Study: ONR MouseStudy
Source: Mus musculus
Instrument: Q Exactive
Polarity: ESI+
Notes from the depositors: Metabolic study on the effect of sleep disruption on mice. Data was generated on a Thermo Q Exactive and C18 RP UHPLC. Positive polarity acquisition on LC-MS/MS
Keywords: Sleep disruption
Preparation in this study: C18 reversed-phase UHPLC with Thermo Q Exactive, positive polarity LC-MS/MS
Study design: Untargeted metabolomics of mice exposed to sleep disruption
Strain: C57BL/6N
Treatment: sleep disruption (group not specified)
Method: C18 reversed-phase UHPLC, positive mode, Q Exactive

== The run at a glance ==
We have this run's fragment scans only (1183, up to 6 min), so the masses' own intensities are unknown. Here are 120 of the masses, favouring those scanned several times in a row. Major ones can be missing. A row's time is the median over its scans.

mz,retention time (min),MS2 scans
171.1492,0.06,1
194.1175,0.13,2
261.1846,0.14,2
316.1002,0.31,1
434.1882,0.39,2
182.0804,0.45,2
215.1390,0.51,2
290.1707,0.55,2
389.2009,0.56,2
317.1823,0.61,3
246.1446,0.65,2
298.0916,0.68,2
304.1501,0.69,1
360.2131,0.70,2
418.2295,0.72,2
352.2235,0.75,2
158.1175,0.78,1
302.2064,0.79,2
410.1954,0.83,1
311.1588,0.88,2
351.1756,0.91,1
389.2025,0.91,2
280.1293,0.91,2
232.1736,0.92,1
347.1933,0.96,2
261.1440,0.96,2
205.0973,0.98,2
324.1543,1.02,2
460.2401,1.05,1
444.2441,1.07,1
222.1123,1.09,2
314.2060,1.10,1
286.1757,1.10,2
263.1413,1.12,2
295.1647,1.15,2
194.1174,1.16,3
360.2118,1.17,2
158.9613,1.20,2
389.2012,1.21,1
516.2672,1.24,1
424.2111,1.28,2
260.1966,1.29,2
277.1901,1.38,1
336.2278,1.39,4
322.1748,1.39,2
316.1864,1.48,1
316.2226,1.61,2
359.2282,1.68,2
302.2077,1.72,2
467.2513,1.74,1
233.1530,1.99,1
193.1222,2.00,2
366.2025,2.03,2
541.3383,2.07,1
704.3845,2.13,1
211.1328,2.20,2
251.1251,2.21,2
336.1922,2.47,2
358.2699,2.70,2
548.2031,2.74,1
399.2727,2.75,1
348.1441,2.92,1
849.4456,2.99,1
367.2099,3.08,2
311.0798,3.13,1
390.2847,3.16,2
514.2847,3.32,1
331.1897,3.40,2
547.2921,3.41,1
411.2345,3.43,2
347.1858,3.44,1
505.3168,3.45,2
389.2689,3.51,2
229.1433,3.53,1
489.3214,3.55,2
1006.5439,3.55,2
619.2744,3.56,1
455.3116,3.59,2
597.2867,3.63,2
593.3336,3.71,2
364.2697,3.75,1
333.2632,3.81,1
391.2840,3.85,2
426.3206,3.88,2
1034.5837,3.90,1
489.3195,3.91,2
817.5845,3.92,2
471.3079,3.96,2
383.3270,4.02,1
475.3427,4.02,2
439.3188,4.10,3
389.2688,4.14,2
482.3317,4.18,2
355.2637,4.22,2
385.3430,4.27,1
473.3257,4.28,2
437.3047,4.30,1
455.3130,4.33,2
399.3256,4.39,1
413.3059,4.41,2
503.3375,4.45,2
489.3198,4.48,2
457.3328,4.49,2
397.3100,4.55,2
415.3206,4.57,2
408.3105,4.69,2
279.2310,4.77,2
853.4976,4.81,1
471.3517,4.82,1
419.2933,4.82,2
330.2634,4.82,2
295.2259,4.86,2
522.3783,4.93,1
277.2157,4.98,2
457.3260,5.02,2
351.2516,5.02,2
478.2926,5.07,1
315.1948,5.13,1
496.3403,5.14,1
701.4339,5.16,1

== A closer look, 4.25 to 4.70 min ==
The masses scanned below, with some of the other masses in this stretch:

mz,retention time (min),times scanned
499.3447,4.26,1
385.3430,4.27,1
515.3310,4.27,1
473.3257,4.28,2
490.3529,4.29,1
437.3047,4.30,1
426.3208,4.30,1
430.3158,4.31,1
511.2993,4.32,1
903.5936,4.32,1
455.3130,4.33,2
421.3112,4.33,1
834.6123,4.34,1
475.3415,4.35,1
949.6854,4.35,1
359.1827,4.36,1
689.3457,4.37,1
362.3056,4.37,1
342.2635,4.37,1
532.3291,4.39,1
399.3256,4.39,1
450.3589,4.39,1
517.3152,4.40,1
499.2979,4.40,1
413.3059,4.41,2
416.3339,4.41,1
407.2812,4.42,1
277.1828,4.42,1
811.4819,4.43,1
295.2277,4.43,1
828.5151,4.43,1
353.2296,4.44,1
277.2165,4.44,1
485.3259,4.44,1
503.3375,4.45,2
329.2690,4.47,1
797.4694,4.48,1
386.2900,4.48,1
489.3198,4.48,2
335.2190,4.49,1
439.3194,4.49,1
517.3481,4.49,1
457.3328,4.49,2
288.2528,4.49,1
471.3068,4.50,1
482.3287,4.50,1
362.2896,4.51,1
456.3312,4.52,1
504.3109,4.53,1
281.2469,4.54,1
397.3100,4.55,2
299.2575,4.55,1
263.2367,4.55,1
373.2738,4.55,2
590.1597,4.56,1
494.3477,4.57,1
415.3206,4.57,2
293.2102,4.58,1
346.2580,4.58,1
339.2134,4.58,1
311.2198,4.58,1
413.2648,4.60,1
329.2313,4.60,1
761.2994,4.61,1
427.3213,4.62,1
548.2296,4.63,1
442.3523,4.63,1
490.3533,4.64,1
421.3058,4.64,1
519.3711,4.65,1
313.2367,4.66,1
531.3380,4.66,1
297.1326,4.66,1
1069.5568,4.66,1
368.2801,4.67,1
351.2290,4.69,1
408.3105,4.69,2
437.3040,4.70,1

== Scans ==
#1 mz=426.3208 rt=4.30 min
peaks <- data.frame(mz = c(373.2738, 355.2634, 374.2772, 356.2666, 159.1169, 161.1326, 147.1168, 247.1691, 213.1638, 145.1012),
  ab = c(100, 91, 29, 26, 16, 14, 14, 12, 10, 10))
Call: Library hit: cholic acid; C24H40O5; [M+NH4]+; CC12C(O)CC3C(C(O)CC4CC(O)CCC43C)C1CCC2C(C)CCC(=O)O. No standard was run, so an isomer is possible. Compound class: Lipids and lipid-like molecules > Steroids and steroid derivatives.
Annotated peaks: 145.1012 = C11H13+; 147.1168 = C11H15+; 159.1169 = C12H15+; 161.1326 = C12H17+; 213.1638 = C16H21+; 355.2634 = C24H35O2+; 373.2738 = C24H37O3+ loss of 2 H2O + NH3

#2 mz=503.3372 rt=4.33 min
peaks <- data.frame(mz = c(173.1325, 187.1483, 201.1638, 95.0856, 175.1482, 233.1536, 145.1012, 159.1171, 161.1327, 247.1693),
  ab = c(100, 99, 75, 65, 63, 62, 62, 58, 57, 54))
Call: [M+H]+ of ilexgeninA (C30H46O6); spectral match. CC1CCC2(C(=O)O)CCC3(C)C(=CCC4C5(C)CCC(O)C(C)(C(=O)O)C5CCC43C)C2C1(C)O A positional isomer or stereoisomer could give the same spectrum. Belongs to Prenol lipids.
Annotated peaks: 95.0856 = C7H11+; 145.1012 = C11H13+; 159.1171 = C12H15+; 161.1327 = C12H17+; 173.1325 = C13H17+; 175.1482 = C13H19+; 187.1483 = C14H19+; 201.1638 = C15H21+; 247.1693 = C16H23O2+

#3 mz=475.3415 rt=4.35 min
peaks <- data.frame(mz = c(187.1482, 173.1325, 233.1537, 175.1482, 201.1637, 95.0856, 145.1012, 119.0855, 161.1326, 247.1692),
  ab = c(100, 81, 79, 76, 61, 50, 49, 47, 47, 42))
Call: Level 3: related to the [M+H]+ ion of ilexgeninA, CC1CCC2(C(=O)O)CCC3(C)C(=CCC4C5(C)CCC(O)C(C)(C(=O)O)C5CCC43C)C2C1(C)O, with -CO (-27.9949 Da). Likely C29H46O5, observed as [M+H]+. The link is tentative.
Annotated peaks: 95.0856 = C7H11+; 119.0855 = C9H11+; 145.1012 = C11H13+; 161.1326 = C12H17+; 173.1325 = C13H17+; 175.1482 = C13H19+; 187.1482 = C14H19+; 201.1637 = C15H21+; 247.1692 = C16H23O2+

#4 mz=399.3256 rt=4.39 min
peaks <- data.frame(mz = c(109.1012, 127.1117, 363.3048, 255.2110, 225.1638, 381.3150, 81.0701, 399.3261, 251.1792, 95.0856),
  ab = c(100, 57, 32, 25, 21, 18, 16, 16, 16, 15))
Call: Ion formula C27H43O2+; adduct and structure open. Estimated probability 0.99. Class: Steroids and steroid derivatives.
Annotated peaks: 81.0701 = C6H9+; 95.0856 = C7H11+; 109.1012 = C8H13+; 127.1117 = C8H15O+; 225.1638 = C17H21+; 255.2110 = C19H27+; 363.3048 = C27H39+ loss of 2 H2O; 381.3150 = C27H41O+ loss of H2O; 399.3261 = precursor

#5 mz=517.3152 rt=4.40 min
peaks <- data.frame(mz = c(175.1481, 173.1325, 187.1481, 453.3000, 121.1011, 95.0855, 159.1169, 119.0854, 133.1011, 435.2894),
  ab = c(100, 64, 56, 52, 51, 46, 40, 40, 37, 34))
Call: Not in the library, but it fragments like ilexgeninA (CC1CCC2(C(=O)O)CCC3(C)C(=CCC4C5(C)CCC(O)C(C)(C(=O)O)C5CCC43C)C2C1(C)O) offset by +13.9793 = +O -H2. Likely C30H44O7, observed as [M+H]+. Probably CH2 oxidized to a carbonyl; the site is not known. The scaffold is a hypothesis.
Annotated peaks: 95.0855 = C7H11+; 119.0854 = C9H11+; 121.1011 = C9H13+; 133.1011 = C10H13+; 159.1169 = C12H15+; 173.1325 = C13H17+; 175.1481 = C13H19+; 187.1481 = C14H19+; 435.2894 = C29H39O3+; 453.3000 = C29H41O4+ loss of CH2O2 + H2O

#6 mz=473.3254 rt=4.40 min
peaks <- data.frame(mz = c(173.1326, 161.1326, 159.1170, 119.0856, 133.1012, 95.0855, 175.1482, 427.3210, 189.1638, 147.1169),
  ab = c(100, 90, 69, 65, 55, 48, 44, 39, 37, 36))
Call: Level 3: related to the [M+H]+ ion of Platanic acid, CC(=O)C1CCC2(C(=O)O)CCC3(C)C(CCC4C5(C)CCC(O)C(C)(C)C5CCC43C)C12, with +O -H2 (+13.9793 Da). So [M+H]+ of C29H44O5. Likely change: CH2 oxidized to a carbonyl. Treat the relationship as a lead only.
Annotated peaks: 95.0855 = C7H11+; 119.0856 = C9H11+; 133.1012 = C10H13+; 147.1169 = C11H15+; 159.1170 = C12H15+; 161.1326 = C12H17+; 173.1326 = C13H17+; 175.1482 = C13H19+; 189.1638 = C14H21+; 427.3210 = C28H43O3+ loss of CH2O2

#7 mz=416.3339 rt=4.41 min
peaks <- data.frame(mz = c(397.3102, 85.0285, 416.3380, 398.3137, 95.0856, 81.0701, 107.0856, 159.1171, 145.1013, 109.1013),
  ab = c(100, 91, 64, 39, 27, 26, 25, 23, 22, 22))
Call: Tentative composition C23H46NO5+. Estimated probability 0.63.
Annotated peaks: 81.0701 = C6H9+; 85.0285 = C4H5O2+; 95.0856 = C7H11+; 107.0856 = C8H11+; 109.1013 = C8H13+; 145.1013 = C11H13+; 159.1171 = C12H15+; 416.3380 = precursor

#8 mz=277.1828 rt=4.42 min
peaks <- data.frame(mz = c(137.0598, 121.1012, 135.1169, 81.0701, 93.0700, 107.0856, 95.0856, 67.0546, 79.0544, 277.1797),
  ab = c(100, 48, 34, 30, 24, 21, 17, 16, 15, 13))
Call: Ranked ion formulas (unconfirmed): C14H29O3S+ 0.66. If right, neutral C14H28O3S, [M+H]+. Assuming C14H29O3S+: assigned ions: 135.1169 C10H15+, 121.1012 C9H13+, 107.0856 C8H11+, 95.0856 C7H11+, 93.0700 C7H9+, 81.0701 C6H9+, 79.0544 C6H7+, 67.0546 C5H7+.

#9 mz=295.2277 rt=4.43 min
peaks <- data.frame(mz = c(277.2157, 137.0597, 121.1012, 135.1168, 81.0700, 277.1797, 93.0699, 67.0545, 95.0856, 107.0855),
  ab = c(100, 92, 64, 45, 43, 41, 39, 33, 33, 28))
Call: Tentative composition C18H31O3+. Estimated probability 0.80.
Annotated peaks: 67.0545 = C5H7+; 81.0700 = C6H9+; 93.0699 = C7H9+; 95.0856 = C7H11+; 107.0855 = C8H11+; 121.1012 = C9H13+; 135.1168 = C10H15+; 137.0597 = C8H9O2+; 277.2157 = C18H29O2+ loss of H2O

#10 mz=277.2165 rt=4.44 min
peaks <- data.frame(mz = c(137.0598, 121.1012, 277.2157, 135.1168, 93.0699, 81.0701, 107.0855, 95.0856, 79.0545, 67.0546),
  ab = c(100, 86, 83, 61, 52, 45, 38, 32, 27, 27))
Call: Ion formula C18H29O2+; adduct and structure open. Estimated probability 1.00.
Annotated peaks: 67.0546 = C5H7+; 79.0545 = C6H7+; 81.0701 = C6H9+; 93.0699 = C7H9+; 95.0856 = C7H11+; 107.0855 = C8H11+; 121.1012 = C9H13+; 135.1168 = C10H15+; 137.0598 = C8H9O2+; 277.2157 = precursor

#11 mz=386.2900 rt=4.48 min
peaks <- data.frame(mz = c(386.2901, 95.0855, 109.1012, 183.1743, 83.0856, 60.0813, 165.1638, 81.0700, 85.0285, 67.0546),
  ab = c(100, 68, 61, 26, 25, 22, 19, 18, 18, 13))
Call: C21H40NO5+; most likely C21H39NO5 as [M+H]+. No structure assigned. Estimated probability 0.84.
Annotated peaks: 60.0813 = C3H10N+; 67.0546 = C5H7+; 81.0700 = C6H9+; 83.0856 = C6H11+; 85.0285 = C4H5O2+; 95.0855 = C7H11+; 109.1012 = C8H13+; 165.1638 = C12H21+; 183.1743 = C12H23O+; 386.2901 = precursor

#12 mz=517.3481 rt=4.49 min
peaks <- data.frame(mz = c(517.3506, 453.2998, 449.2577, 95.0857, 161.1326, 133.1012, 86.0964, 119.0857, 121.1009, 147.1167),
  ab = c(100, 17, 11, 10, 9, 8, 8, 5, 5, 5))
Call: Small ions: 161.1326 C12H17+, 147.1167 C11H15+, 133.1012 C10H13+, 121.1009 C9H13+, 119.0857 C9H11+, 95.0857 C7H11+, 86.0964 C5H12N+. Possible markers: 86.0964 (leucine or isoleucine immonium).

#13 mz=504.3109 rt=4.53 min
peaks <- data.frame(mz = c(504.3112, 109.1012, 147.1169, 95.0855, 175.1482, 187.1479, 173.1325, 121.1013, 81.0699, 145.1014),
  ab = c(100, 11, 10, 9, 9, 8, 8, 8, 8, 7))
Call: [M+Na]+ of C27H47NO4S; a weak lead is CSCCNC(=O)CCC(C)C1CCC2C3C(O)CC4CC(O)CCC4(C)C3CC(O)C12C or something close to it. Estimated probability 0.51. Class: Steroids and steroid derivatives. Another ion of the same compound would help confirm this.
Annotated peaks: 81.0699 = C6H9+; 95.0855 = C7H11+; 109.1012 = C8H13+; 121.1013 = C9H13+; 145.1014 = C11H13+; 147.1169 = C11H15+; 173.1325 = C13H17+; 175.1482 = C13H19+; 187.1479 = C14H19+; 504.3112 = precursor

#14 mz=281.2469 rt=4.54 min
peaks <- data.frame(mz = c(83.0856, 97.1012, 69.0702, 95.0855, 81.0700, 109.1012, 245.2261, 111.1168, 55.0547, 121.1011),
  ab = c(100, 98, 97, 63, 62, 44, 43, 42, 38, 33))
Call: Ion formula C18H33O2+; adduct and structure open. Estimated probability 1.00. Class: Fatty Acyls.
Annotated peaks: 55.0547 = C4H7+; 69.0702 = C5H9+; 81.0700 = C6H9+; 83.0856 = C6H11+; 95.0855 = C7H11+; 97.1012 = C7H13+; 109.1012 = C8H13+; 111.1168 = C8H15+; 121.1011 = C9H13+; 245.2261 = C18H29+ loss of 2 H2O

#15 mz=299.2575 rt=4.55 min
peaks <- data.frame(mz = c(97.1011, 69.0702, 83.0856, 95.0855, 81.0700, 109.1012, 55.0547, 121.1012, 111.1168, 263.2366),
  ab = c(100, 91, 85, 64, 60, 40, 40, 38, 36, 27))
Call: Ion formula C18H35O3+; adduct and structure open. Estimated probability 1.00.
Annotated peaks: 55.0547 = C4H7+; 69.0702 = C5H9+; 81.0700 = C6H9+; 83.0856 = C6H11+; 95.0855 = C7H11+; 97.1011 = C7H13+; 109.1012 = C8H13+; 111.1168 = C8H15+; 121.1012 = C9H13+; 263.2366 = C18H31O+ loss of 2 H2O

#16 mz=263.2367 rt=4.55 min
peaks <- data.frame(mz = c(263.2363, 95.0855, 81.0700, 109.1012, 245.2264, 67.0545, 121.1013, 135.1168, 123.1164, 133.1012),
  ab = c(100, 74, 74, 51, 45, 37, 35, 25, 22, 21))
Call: Ion formula C18H31O+; adduct and structure open. Estimated probability 1.00. Class: Fatty Acyls.
Annotated peaks: 67.0545 = C5H7+; 81.0700 = C6H9+; 95.0855 = C7H11+; 109.1012 = C8H13+; 121.1013 = C9H13+; 123.1164 = C9H15+; 133.1012 = C10H13+; 135.1168 = C10H15+; 245.2264 = C18H29+ loss of H2O; 263.2363 = precursor

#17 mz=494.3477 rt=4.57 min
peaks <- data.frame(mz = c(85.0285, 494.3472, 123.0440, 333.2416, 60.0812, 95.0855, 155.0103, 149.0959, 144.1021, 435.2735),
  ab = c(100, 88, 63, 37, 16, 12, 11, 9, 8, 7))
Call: Lipid: CAR 21:4;O2 (C28H47NO6, [M+H]+).
Annotated peaks: 60.0812 = C3H10N+; 85.0285 = C4H5O2+; 95.0855 = C7H11+; 123.0440 = C7H7O2+; 144.1021 = C7H14NO2+; 149.0959 = C10H13O+; 333.2416 = C21H33O3+; 435.2735 = C25H39O6+ loss of C3H9N; 494.3472 = precursor

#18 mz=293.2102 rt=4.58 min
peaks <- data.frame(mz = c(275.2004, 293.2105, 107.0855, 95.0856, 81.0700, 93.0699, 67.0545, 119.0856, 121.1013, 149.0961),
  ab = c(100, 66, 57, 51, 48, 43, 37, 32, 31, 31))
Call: Ion formula C18H29O3+; adduct and structure open. Estimated probability 1.00. Class: Fatty Acyls.
Annotated peaks: 67.0545 = C5H7+; 81.0700 = C6H9+; 93.0699 = C7H9+; 95.0856 = C7H11+; 107.0855 = C8H11+; 119.0856 = C9H11+; 121.1013 = C9H13+; 149.0961 = C10H13O+; 275.2004 = C18H27O2+ loss of H2O; 293.2105 = precursor

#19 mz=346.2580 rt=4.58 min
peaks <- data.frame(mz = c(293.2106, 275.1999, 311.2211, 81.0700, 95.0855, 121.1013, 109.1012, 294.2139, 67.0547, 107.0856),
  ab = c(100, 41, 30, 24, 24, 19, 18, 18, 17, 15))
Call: Level 3: related to the [M+NH4]+ ion of alprostadil, CCCCCC(O)C=CC1C(O)CC(=O)C1CCCCCCC(=O)O, with -C2H2 (-26.0157 Da). That gives C18H32O5 ([M+NH4]+). Treat the relationship as a lead only.
Annotated peaks: 67.0547 = C5H7+; 81.0700 = C6H9+; 95.0855 = C7H11+; 107.0856 = C8H11+; 109.1012 = C8H13+; 121.1013 = C9H13+; 275.1999 = C18H27O2+; 293.2106 = C18H29O3+ loss of 2 H2O + NH3; 311.2211 = C18H31O4+ loss of H2O + NH3

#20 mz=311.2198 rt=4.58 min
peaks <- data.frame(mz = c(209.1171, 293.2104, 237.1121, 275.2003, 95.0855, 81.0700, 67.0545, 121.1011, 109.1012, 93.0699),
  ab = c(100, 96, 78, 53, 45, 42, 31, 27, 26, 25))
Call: Appears at about the same time as scan 19, and the two masses fit one molecule, C18H32O5, as [M+NH4]+ there and [M+H-H2O]+ here. That would make the ion C18H31O4+.
Annotated peaks: 67.0545 = C5H7+; 81.0700 = C6H9+; 93.0699 = C7H9+; 95.0855 = C7H11+; 109.1012 = C8H13+; 121.1011 = C9H13+; 209.1171 = C12H17O3+; 275.2003 = C18H27O2+ loss of 2 H2O; 293.2104 = C18H29O3+ loss of H2O

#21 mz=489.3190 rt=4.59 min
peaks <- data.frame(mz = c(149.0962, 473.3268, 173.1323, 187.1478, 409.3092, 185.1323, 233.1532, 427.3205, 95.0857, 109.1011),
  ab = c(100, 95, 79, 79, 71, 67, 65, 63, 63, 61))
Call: Tentative composition C29H45O6+. Another ion of the same compound would help confirm this. Estimated probability 0.85.
Annotated peaks: 95.0857 = C7H11+; 109.1011 = C8H13+; 149.0962 = C10H13O+; 173.1323 = C13H17+; 185.1323 = C14H17+; 187.1478 = C14H19+; 233.1532 = C15H21O2+; 409.3092 = C28H41O2+ loss of CH4O4; 427.3205 = C28H43O3+ loss of CH2O3

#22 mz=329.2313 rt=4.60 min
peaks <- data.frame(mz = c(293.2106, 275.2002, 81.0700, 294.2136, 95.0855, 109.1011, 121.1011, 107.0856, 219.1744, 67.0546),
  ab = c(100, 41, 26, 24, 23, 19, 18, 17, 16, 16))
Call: Appears at about the same time as scan 19, and the two masses fit one molecule, C18H32O5, as [M+NH4]+ there and [M+H]+ here. So this ion is probably C18H33O5+.
Annotated peaks: 67.0546 = C5H7+; 81.0700 = C6H9+; 95.0855 = C7H11+; 107.0856 = C8H11+; 109.1011 = C8H13+; 121.1011 = C9H13+; 219.1744 = C15H23O+; 275.2002 = C18H27O2+ loss of 3 H2O; 293.2106 = C18H29O3+ loss of 2 H2O

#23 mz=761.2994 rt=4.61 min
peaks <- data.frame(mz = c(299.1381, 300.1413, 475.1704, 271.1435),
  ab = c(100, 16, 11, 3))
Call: Tentative composition C39H45N4O12+. Estimated probability 0.62.
Annotated peaks: 299.1381 = C17H19N2O3+; 475.1704 = C23H27N2O9+

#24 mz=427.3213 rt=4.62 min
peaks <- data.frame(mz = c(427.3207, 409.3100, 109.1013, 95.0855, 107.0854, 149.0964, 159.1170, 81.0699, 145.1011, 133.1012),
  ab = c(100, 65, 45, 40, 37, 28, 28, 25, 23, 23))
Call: Ion formula C28H43O3+; adduct and structure open. Estimated probability 1.00.
Annotated peaks: 81.0699 = C6H9+; 95.0855 = C7H11+; 107.0854 = C8H11+; 109.1013 = C8H13+; 133.1012 = C10H13+; 145.1011 = C11H13+; 149.0964 = C10H13O+; 159.1170 = C12H15+; 409.3100 = C28H41O2+ loss of H2O; 427.3207 = precursor

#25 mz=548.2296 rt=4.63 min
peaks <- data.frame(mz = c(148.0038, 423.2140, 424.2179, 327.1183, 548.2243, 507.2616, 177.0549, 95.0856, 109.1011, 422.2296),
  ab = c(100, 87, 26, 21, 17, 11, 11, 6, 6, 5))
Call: Tentative composition C26H39NNaO8S+. Another ion of the same compound would help confirm this. Estimated probability 0.54.
Annotated peaks: 95.0856 = C7H11+; 109.1011 = C8H13+; 177.0549 = C10H9O3+; 327.1183 = C17H20NaO5+; 422.2296 = C24H33NNaO4+; 423.2140 = C24H32NaO5+; 548.2243 = precursor

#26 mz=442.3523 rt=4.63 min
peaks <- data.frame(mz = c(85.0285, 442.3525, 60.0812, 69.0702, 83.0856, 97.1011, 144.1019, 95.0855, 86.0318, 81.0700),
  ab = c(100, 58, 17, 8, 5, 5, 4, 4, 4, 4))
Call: CAR 18:1;O, C25H47NO5, [M+H]+; acylcarnitine by its class-specific fragments.
Annotated peaks: 60.0812 = C3H10N+; 69.0702 = C5H9+; 81.0700 = C6H9+; 83.0856 = C6H11+; 85.0285 = C4H5O2+; 95.0855 = C7H11+; 97.1011 = C7H13+; 144.1019 = C7H14NO2+; 442.3525 = precursor

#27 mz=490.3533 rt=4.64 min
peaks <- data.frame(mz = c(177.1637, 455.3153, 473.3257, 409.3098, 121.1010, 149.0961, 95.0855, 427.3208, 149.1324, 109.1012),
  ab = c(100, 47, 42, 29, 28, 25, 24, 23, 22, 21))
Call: C29H48NO5+; most likely C29H44O5 as [M+NH4]+. No structure assigned. Estimated probability 0.96.
Annotated peaks: 95.0855 = C7H11+; 109.1012 = C8H13+; 121.1010 = C9H13+; 149.0961 = C10H13O+; 149.1324 = C11H17+; 177.1637 = C13H21+; 409.3098 = C28H41O2+; 427.3208 = C28H43O3+ loss of CH5NO2; 455.3153 = C29H43O4+ loss of H2O + NH3; 473.3257 = C29H45O5+ loss of NH3

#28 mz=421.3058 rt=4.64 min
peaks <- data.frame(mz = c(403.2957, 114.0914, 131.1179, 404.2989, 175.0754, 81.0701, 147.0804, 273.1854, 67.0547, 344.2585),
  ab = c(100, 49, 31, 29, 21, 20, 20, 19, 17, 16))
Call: C24H41N2O4+; most likely C24H40N2O4 as [M+H]+. No structure assigned. Estimated probability 0.83.
Annotated peaks: 67.0547 = C5H7+; 81.0701 = C6H9+; 114.0914 = C6H12NO+; 131.1179 = C6H15N2O+; 147.0804 = C10H11O+; 175.0754 = C11H11O2+; 273.1854 = C18H25O2+; 344.2585 = C22H34NO2+ loss of C2H7NO2; 403.2957 = C24H39N2O3+ loss of H2O

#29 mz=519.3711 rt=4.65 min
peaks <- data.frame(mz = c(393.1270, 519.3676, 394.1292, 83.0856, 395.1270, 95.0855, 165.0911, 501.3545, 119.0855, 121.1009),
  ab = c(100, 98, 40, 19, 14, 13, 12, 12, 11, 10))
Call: Small ions: 121.1009 C9H13+, 119.0855 C9H11+, 95.0855 C7H11+, 83.0856 C6H11+.

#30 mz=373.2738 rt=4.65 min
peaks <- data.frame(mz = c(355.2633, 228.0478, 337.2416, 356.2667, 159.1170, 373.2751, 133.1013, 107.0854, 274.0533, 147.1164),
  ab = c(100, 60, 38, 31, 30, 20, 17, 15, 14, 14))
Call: Ion formula C24H37O3+; adduct and structure open. Estimated probability 1.00. Class: Steroids and steroid derivatives. Possibly formed in the source.
Annotated peaks: 107.0854 = C8H11+; 133.1013 = C10H13+; 147.1164 = C11H15+; 159.1170 = C12H15+; 355.2633 = C24H35O2+ loss of H2O; 373.2751 = precursor

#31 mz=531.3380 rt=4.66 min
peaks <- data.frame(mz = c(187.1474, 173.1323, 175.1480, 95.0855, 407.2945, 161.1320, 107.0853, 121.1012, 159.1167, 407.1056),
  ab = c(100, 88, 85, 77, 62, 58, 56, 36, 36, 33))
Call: Small ions: 173.1323 C13H17+, 161.1320 C12H17+, 159.1167 C12H15+, 121.1012 C9H13+, 107.0853 C8H11+, 95.0855 C7H11+.

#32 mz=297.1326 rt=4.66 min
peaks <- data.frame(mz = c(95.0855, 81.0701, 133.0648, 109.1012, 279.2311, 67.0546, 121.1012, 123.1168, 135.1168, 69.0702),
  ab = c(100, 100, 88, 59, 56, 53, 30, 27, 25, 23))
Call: C15H21O6+; most likely C15H20O6 as [M+H]+. No structure assigned. Estimated probability 0.87.
Annotated peaks: 67.0546 = C5H7+; 69.0702 = C5H9+; 81.0701 = C6H9+; 95.0855 = C7H11+; 109.1012 = C8H13+; 121.1012 = C9H13+; 123.1168 = C9H15+; 133.0648 = C9H9O+; 135.1168 = C10H15+

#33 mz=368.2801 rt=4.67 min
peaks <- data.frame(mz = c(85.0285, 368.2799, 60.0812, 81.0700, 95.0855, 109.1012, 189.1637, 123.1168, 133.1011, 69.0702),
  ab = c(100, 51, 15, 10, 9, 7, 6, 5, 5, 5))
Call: Level 3: CAR 14:2 | C21H37NO4 | [M+H]+.
Annotated peaks: 60.0812 = C3H10N+; 69.0702 = C5H9+; 81.0700 = C6H9+; 85.0285 = C4H5O2+; 95.0855 = C7H11+; 109.1012 = C8H13+; 123.1168 = C9H15+; 133.1011 = C10H13+; 189.1637 = C14H21+; 368.2799 = precursor

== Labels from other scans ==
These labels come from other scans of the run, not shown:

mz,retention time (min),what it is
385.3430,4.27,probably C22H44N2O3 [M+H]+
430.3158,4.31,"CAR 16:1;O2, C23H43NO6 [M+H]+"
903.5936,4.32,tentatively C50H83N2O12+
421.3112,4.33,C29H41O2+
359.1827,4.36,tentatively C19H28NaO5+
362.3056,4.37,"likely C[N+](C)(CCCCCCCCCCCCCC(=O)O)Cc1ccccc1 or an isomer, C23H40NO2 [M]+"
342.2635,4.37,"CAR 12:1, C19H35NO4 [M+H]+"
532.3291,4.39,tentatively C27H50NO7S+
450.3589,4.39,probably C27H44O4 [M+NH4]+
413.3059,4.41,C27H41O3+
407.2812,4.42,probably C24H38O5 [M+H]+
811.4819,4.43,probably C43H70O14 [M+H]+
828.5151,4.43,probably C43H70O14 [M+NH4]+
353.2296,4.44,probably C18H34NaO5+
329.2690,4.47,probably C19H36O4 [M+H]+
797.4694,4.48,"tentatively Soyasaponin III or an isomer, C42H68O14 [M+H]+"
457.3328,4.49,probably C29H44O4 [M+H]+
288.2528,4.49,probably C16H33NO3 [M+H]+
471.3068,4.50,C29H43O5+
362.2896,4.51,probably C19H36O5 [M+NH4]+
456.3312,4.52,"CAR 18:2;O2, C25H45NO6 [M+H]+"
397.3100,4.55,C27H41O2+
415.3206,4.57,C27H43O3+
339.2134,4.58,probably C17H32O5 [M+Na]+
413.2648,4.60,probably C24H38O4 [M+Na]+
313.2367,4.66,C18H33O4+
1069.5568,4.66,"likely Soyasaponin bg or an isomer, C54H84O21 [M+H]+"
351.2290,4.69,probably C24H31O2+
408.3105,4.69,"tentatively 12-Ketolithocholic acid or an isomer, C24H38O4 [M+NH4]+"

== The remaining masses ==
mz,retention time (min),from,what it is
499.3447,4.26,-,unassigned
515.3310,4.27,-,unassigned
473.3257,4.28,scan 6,probably C29H44O5 [M+H]+
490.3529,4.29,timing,probably [M+NH4]+ of the molecule that gives 473.3257 (C29H44O5)
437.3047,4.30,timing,probably [M+H-2H2O]+ of the molecule that gives 473.3257 (C29H44O5)
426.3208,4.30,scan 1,"putatively cholic acid, C24H40O5 [M+NH4]+"
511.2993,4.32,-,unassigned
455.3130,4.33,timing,probably [M+H-H2O]+ of the molecule that gives 473.3257 (C29H44O5)
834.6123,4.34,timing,probably [2M+NH4]+ of the molecule that gives 426.3208 (putatively cholic acid)
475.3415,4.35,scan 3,probably C29H46O5 [M+H]+
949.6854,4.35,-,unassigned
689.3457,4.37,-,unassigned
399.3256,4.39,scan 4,C27H43O2+
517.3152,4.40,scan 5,probably C30H44O7 [M+H]+
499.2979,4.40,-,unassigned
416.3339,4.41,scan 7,tentatively C23H46NO5+
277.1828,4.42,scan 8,unassigned
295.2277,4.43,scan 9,tentatively C18H31O3+
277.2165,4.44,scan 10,C18H29O2+
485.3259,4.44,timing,probably [M+H-H2O]+ of the molecule that gives 503.3375 (putatively ilexgeninA)
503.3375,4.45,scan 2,"putatively ilexgeninA, C30H46O6 [M+H]+"
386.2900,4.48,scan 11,probably C21H39NO5 [M+H]+
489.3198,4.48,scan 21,tentatively C29H45O6+
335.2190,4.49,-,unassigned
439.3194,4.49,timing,probably [M+H-H2O]+ of the molecule that gives 457.3328 (C29H44O4)
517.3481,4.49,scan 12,unassigned
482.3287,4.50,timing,probably [M+H]+ of the molecule that gives 504.3109 (C27H47NO4S)
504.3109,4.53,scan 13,"tentatively CSCCNC(=O)CCC(C)C1CCC2C3C(O)CC4CC(O)CCC4(C)C3CC(O)C12C or an isomer, C27H47NO4S [M+Na]+"
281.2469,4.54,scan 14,C18H33O2+
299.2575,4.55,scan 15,C18H35O3+
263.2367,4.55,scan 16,C18H31O+
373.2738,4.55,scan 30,C24H37O3+
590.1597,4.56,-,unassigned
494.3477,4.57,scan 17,"CAR 21:4;O2, C28H47NO6 [M+H]+"
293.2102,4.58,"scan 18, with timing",probably [M+H-2H2O]+ of the molecule that gives 346.2580 (C18H32O5)
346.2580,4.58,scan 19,probably C18H32O5 [M+NH4]+
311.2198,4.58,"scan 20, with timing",probably [M+H-H2O]+ of the molecule that gives 346.2580 (C18H32O5)
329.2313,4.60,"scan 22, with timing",probably [M+H]+ of the molecule that gives 346.2580 (C18H32O5)
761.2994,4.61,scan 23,tentatively C39H45N4O12+
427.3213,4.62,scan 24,C28H43O3+
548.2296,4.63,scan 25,tentatively C26H39NNaO8S+
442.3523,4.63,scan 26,"CAR 18:1;O, C25H47NO5 [M+H]+"
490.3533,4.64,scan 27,probably C29H44O5 [M+NH4]+
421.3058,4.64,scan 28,probably C24H40N2O4 [M+H]+
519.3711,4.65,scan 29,unassigned
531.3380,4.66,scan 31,unassigned
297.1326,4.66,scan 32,probably C15H20O6 [M+H]+
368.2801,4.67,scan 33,"CAR 14:2, C21H37NO4 [M+H]+"
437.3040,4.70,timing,probably [M+H-2H2O]+ of the molecule that gives 490.3533 (C29H44O5)

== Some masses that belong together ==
- At 4.28 min, 4 masses probably come from one molecule, C29H44O5: 473.3257 [M+H]+, 490.3529 [M+NH4]+, 455.3130 [M+H-H2O]+ and 437.3047 [M+H-2H2O]+.
- At 4.30 min, 2 masses probably come from one molecule, putatively cholic acid (C24H40O5): 426.3208 [M+NH4]+ and 834.6123 [2M+NH4]+.
- At 4.45 min, 2 masses probably come from one molecule, putatively ilexgeninA (C30H46O6): 503.3375 [M+H]+ and 485.3259 [M+H-H2O]+.
- At 4.49 min, 2 masses probably come from one molecule, C29H44O4: 457.3328 [M+H]+ and 439.3194 [M+H-H2O]+.
- At 4.53 min, 2 masses probably come from one molecule, tentatively CSCCNC(=O)CCC(C)C1CCC2C3C(O)CC4CC(O)CCC4(C)C3CC(O)C12C or an isomer (C27H47NO4S): 504.3109 [M+Na]+ and 482.3287 [M+H]+.
- At 4.58 min, 4 masses probably come from one molecule, C18H32O5: 346.2580 [M+NH4]+, 329.2313 [M+H]+, 311.2198 [M+H-H2O]+ and 293.2102 [M+H-2H2O]+.
- At 4.64 min, 2 masses probably come from one molecule, C29H44O5: 490.3533 [M+NH4]+ and 437.3040 [M+H-2H2O]+.